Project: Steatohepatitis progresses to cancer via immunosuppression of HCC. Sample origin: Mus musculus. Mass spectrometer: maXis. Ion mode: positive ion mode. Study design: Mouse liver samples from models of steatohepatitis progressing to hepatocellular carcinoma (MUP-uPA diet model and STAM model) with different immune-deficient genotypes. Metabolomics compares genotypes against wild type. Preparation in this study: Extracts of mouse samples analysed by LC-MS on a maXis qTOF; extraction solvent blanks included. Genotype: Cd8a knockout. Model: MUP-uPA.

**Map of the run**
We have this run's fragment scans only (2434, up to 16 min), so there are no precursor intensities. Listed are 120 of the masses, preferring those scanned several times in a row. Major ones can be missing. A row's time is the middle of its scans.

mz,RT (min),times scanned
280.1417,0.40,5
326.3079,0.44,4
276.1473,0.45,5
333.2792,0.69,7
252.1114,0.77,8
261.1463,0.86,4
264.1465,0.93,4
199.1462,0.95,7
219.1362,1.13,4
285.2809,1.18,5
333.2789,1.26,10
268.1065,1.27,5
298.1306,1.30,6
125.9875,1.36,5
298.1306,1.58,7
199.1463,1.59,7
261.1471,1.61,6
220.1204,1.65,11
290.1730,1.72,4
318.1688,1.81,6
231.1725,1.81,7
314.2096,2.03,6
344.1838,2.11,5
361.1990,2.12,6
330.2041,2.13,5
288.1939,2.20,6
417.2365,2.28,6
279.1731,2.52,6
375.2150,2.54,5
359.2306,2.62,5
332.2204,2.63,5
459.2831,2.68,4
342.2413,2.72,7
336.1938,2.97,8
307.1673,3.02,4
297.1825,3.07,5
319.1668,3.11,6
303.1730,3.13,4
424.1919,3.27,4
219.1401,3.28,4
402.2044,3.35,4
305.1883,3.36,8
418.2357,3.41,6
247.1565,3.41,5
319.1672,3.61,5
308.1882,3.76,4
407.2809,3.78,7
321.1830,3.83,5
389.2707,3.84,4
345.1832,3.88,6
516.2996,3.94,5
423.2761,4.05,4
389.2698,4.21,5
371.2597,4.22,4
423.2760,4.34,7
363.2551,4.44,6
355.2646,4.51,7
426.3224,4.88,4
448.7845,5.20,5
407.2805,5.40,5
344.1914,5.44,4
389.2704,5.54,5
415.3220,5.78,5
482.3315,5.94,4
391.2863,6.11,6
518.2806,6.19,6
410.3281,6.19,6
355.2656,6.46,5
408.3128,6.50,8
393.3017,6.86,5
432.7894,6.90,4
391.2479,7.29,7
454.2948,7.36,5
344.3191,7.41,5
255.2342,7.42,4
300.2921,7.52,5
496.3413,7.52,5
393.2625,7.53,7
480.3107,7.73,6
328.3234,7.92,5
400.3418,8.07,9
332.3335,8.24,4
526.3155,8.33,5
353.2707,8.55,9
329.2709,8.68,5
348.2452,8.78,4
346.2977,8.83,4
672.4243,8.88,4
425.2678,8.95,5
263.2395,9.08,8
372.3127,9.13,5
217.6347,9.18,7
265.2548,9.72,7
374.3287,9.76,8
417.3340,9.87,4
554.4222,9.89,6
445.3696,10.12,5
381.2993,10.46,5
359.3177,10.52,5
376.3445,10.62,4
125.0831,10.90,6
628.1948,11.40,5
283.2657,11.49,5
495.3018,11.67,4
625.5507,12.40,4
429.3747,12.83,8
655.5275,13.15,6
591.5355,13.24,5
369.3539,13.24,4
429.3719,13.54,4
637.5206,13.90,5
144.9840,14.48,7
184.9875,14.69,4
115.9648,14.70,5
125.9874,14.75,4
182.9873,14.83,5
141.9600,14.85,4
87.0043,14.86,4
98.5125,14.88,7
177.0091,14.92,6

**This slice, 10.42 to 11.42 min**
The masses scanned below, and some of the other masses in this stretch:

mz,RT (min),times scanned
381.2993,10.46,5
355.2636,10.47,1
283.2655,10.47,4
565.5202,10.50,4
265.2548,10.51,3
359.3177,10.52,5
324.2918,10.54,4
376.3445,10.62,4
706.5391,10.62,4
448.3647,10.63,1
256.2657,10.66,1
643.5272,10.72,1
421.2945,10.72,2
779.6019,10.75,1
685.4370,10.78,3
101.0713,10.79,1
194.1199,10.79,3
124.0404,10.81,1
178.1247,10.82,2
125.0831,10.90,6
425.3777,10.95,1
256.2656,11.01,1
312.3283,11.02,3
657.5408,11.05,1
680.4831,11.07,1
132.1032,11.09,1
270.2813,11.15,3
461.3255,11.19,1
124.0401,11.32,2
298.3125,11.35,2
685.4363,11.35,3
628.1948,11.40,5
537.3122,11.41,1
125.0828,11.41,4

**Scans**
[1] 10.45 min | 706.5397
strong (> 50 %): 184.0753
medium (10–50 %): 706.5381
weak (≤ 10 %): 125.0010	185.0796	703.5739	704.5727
Fragments are those of a phosphatidylcholine. Mass fits PC 30:0, C38H76NO8P, as [M+H]+.

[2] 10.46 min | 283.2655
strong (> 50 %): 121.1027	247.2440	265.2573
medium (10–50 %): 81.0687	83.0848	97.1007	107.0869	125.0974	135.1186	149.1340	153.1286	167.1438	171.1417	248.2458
Composition C18H35O2+; not identified further. Estimated probability 1.00. Class: Fatty Acyls.
Peak assignments: 265.2573 = C18H33O+ (loss of H2O); 247.2440 = C18H31+ (loss of 2 H2O); 167.1438 = C11H19O+; 153.1286 = C10H17O+; 149.1340 = C11H17+; 135.1186 = C10H15+; 125.0974 = C8H13O+; 121.1027 = C9H13+; 107.0869 = C8H11+; 97.1007 = C7H13+; 83.0848 = C6H11+; 81.0687 = C6H9+

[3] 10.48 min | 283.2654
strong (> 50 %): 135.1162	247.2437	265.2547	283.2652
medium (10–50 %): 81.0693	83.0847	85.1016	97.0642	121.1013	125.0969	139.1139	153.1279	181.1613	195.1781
Level 3: C18H34O2 | [M+H]+ | FA 18:1 or isomer. Belongs to fatty acid.
Peak assignments: 283.2652 = precursor; 265.2547 = C18H33O+ (loss of H2O); 247.2437 = C18H31+ (loss of 2 H2O); 181.1613 = C12H21O+; 153.1279 = C10H17O+; 139.1139 = C9H15O+; 135.1162 = C10H15+; 125.0969 = C8H13O+; 121.1013 = C9H13+; 97.0642 = C6H9O+

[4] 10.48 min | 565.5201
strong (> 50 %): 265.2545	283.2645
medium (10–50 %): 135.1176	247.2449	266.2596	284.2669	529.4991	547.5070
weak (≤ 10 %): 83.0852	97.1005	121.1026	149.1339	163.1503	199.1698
Comes out with scan 3, and the two masses fit one molecule, C18H34O2, as [M+H]+ there and [2M+H]+ here. The ion is then C36H69O4+.
Peak assignments: 547.5070 = C36H67O3+ (loss of H2O); 529.4991 = C36H65O2+ (loss of 2 H2O); 283.2645 = C18H35O2+; 265.2545 = C18H33O+; 247.2449 = C18H31+; 199.1698 = C12H23O2+; 163.1503 = C12H19+; 149.1339 = C11H17+; 135.1176 = C10H15+; 121.1026 = C9H13+; 97.1005 = C7H13+; 83.0852 = C6H11+

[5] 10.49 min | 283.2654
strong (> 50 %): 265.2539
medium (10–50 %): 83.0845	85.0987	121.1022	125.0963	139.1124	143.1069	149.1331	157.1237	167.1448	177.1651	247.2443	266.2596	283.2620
Composition C18H35O2+; not identified further. Estimated probability 1.00.
Peak assignments: 283.2620 = precursor; 265.2539 = C18H33O+ (loss of H2O); 247.2443 = C18H31+ (loss of 2 H2O); 167.1448 = C11H19O+; 157.1237 = C9H17O2+; 149.1331 = C11H17+; 143.1069 = C8H15O2+; 139.1124 = C9H15O+; 125.0963 = C8H13O+; 121.1022 = C9H13+; 83.0845 = C6H11+

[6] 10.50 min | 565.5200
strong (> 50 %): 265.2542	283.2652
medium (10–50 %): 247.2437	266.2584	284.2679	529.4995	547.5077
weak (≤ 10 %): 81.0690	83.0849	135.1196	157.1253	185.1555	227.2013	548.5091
Appears at about the same time as scan 3, and the two masses fit one molecule, C18H34O2, as [M+H]+ there and [2M+H]+ here. That would make the ion C36H69O4+.
Peak assignments: 547.5077 = C36H67O3+ (loss of H2O); 529.4995 = C36H65O2+ (loss of 2 H2O); 283.2652 = C18H35O2+; 265.2542 = C18H33O+; 247.2437 = C18H31+; 227.2013 = C14H27O2+; 185.1555 = C11H21O2+; 135.1196 = C10H15+; 83.0849 = C6H11+; 81.0690 = C6H9+

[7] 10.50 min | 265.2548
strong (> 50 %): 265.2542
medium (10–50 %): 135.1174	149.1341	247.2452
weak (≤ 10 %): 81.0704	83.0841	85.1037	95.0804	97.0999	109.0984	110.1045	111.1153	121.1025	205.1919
Comes out with scan 3, and together they fit one molecule, C18H34O2, as [M+H]+ there and [M+H-H2O]+ here. So this ion is probably C18H33O+.
Peak assignments: 265.2542 = precursor; 247.2452 = C18H31+ (loss of H2O); 149.1341 = C11H17+; 135.1174 = C10H15+; 121.1025 = C9H13+; 97.0999 = C7H13+; 81.0704 = C6H9+

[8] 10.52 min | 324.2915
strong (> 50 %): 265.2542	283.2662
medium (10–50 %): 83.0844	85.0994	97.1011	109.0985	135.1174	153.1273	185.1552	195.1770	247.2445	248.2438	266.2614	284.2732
Ion formula probably C20H38NO2+. Estimated probability 0.64.
Peak assignments: 283.2662 = C18H35O2+ (loss of C2H3N); 265.2542 = C18H33O+ (loss of C2H5NO); 247.2445 = C18H31+ (loss of C2H7NO2); 195.1770 = C13H23O+; 185.1552 = C11H21O2+; 153.1273 = C10H17O+; 135.1174 = C10H15+; 97.1011 = C7H13+; 83.0844 = C6H11+

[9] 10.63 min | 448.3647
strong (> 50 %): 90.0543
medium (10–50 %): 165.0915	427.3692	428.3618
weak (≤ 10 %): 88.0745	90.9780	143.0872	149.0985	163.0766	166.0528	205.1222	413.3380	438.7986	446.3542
Precursor loses HF to 428.3618. By mass alone: 90.0543 C3H8NO2+, 88.0745 C4H10NO+. Formula candidates: C24H50NO6+, score 0.39.

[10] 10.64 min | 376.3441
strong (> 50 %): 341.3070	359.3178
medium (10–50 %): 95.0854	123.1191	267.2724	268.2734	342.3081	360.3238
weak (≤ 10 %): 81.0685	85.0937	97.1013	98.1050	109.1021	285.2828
Ion C21H46NO4+, likely [M+NH4]+ of C21H42O4; structure open. Estimated probability 0.95. Class: Glycerolipids.
Peak assignments: 359.3178 = C21H43O4+ (loss of NH3); 341.3070 = C21H41O3+ (loss of H2O + NH3); 285.2828 = C18H37O2+ (loss of C3H9NO2); 267.2724 = C18H35O+; 123.1191 = C9H15+; 109.1021 = C8H13+; 97.1013 = C7H13+; 95.0854 = C7H11+

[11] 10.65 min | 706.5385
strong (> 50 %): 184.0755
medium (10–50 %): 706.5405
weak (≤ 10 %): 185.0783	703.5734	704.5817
Level 3: PC 30:0 | C38H76NO8P | [M+H]+.

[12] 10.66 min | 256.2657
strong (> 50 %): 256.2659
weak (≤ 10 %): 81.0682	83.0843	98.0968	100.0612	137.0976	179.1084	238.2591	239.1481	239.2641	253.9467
Ion formula probably C16H34NO+.

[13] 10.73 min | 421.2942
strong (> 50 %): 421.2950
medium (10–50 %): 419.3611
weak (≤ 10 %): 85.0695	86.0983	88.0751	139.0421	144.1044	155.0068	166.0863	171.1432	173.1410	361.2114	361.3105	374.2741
By mass alone: 144.1044 C7H14NO2+, 88.0751 C4H10NO+, 86.0983 C5H12N+. Often a marker: 86.0983 (leucine or isoleucine immonium); isomers are possible.

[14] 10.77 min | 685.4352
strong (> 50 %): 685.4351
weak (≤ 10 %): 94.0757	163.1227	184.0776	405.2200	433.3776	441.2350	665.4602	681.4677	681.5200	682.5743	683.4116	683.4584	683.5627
Composition C42H63NaO4P+; not identified further. This ion alone may not settle the call.

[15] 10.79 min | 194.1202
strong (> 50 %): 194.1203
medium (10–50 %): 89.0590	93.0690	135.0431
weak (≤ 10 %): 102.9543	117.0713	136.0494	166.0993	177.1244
Composition C11H16NO2+; not identified further. A better scan would help confirm this. Estimated probability 0.93.
Peak assignments: 194.1203 = precursor; 135.0431 = C8H7O2+ (loss of C3H9N); 117.0713 = C9H9+ (loss of C2H7NO2); 93.0690 = C7H9+

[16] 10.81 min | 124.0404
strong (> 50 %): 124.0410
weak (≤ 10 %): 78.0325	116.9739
Ion C6H6NO2+, likely [M+H]+ of C6H5NO2; structure open. Estimated probability 0.77.
Peak assignments: 124.0410 = precursor; 78.0325 = C5H4N+ (loss of CH2O2)
Ranked candidates for C6H5NO2 [M+H]+: Picolinic acid, O=C(O)c1ccccn1 (0.31); not listed (0.69)

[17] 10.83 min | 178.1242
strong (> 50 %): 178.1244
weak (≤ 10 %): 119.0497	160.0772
Composition C11H16NO+; not identified further. A better scan would help confirm this.

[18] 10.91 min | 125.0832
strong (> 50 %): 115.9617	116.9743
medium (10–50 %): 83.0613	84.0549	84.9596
Ion formula probably C5H9N4+. A better scan would help confirm this.

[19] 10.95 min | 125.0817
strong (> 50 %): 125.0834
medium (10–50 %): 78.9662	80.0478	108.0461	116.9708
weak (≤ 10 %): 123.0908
Ion formula probably C5H9N4+. A better scan would help confirm this.

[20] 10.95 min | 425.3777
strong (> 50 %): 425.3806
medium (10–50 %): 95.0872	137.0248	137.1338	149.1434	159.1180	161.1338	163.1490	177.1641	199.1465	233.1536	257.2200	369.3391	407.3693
Ion formula probably C30H49O+.

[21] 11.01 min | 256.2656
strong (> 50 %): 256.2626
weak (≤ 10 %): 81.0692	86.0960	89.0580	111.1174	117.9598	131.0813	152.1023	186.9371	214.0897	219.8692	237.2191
Ion formula probably C16H34NO+. A better scan would help confirm this.

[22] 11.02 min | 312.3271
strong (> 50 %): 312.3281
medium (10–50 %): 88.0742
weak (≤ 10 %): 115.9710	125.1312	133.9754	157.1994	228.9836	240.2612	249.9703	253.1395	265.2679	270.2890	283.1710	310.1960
Ion formula probably C20H42NO+. A better scan would help confirm this.

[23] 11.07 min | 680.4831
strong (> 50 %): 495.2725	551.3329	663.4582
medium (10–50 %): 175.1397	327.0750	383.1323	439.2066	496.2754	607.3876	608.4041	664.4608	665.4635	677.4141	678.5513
Precursor loses NH3 to 663.4582. Formula candidates: C44H62N3O3+, score 0.12.

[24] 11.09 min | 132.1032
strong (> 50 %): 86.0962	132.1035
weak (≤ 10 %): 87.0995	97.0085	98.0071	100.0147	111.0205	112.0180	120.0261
Tentatively Leucine, CC(C)CC(N)C(=O)O or a related isomer (C6H13NO2, [M+H]+). Estimated probability 0.58. Class: Carboxylic acids and derivatives. A better scan would help confirm this.
Peak assignments: 132.1035 = precursor; 86.0962 = C5H12N+ (loss of CH2O2)

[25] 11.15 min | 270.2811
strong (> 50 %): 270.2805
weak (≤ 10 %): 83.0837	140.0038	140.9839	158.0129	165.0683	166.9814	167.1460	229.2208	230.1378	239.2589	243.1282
Composition C17H36NO+; not identified further. A better scan would help confirm this.

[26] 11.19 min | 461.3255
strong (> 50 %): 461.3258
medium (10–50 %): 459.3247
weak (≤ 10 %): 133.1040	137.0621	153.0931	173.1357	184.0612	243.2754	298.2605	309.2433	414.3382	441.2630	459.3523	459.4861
Ion formula probably C26H46NaO5+. This ion alone may not settle the call.

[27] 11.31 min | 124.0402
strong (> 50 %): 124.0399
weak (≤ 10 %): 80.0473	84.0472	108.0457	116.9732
Ion formula probably C6H6NO2+.

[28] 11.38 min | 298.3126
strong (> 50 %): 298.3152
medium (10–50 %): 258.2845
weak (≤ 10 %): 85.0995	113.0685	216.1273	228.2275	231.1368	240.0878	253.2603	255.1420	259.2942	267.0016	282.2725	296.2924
Ion formula probably C19H40NO+. A better scan would help confirm this.

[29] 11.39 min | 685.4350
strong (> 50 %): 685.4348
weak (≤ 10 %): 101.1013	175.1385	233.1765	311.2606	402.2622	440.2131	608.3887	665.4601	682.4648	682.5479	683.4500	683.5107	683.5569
Composition C42H63NaO4P+; not identified further. This ion alone may not settle the call.

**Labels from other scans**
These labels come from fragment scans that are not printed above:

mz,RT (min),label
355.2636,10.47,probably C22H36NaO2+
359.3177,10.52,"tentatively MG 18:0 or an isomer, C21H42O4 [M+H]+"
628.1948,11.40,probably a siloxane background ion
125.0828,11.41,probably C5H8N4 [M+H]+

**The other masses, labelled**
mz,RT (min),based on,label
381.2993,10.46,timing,probably [M+Na]+ of the molecule that gives 359.3177 (tentatively MG 18:0 or an isomer)
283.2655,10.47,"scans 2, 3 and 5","tentatively FA 18:1 or an isomer, C18H34O2 [M+H]+"
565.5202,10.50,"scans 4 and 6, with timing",probably [2M+H]+ of the molecule that gives 283.2655 (tentatively FA 18:1 or an isomer)
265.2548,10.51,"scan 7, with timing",probably [M+H-H2O]+ of the molecule that gives 283.2655 (tentatively FA 18:1 or an isomer)
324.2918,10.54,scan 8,tentatively C20H38NO2+
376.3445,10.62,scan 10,probably C21H42O4 [M+NH4]+
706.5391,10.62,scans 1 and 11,"PC 30:0, C38H76NO8P [M+H]+"
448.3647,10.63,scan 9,not assigned
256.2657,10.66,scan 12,tentatively C16H34NO+
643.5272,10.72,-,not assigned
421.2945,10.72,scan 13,not assigned
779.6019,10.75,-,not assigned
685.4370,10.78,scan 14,probably C42H63NaO4P+
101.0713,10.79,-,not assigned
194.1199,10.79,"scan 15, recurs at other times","probably C11H16NO2+ (perhaps background, or a peak's tail)"
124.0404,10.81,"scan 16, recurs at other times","probably C6H5NO2 [M+H]+ (perhaps background, or a peak's tail)"
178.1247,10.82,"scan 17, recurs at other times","probably C11H16NO+ (perhaps background, or a peak's tail)"
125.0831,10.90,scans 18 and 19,tentatively C5H9N4+
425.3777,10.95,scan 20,tentatively C30H49O+
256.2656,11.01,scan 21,tentatively C16H34NO+
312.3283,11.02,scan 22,tentatively C20H42NO+
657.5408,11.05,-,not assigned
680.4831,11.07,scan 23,not assigned
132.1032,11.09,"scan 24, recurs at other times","tentatively Leucine or an isomer, C6H13NO2 [M+H]+ (perhaps background, or a peak's tail)"
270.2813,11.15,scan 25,probably C17H36NO+
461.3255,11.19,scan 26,tentatively C26H46NaO5+
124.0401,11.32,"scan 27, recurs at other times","tentatively C6H6NO2+ (perhaps background, or a peak's tail)"
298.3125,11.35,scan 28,tentatively C19H40NO+
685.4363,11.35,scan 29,probably C42H63NaO4P+
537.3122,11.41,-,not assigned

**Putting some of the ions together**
- At 10.47 min, 3 masses probably come from one molecule, tentatively FA 18:1 or an isomer (C18H34O2): 283.2655 [M+H]+, 265.2548 [M+H-H2O]+ and 565.5202 [2M+H]+.
- At 10.52 min, 2 masses probably come from one molecule, tentatively MG 18:0 or an isomer (C21H42O4): 359.3177 [M+H]+ and 381.2993 [M+Na]+.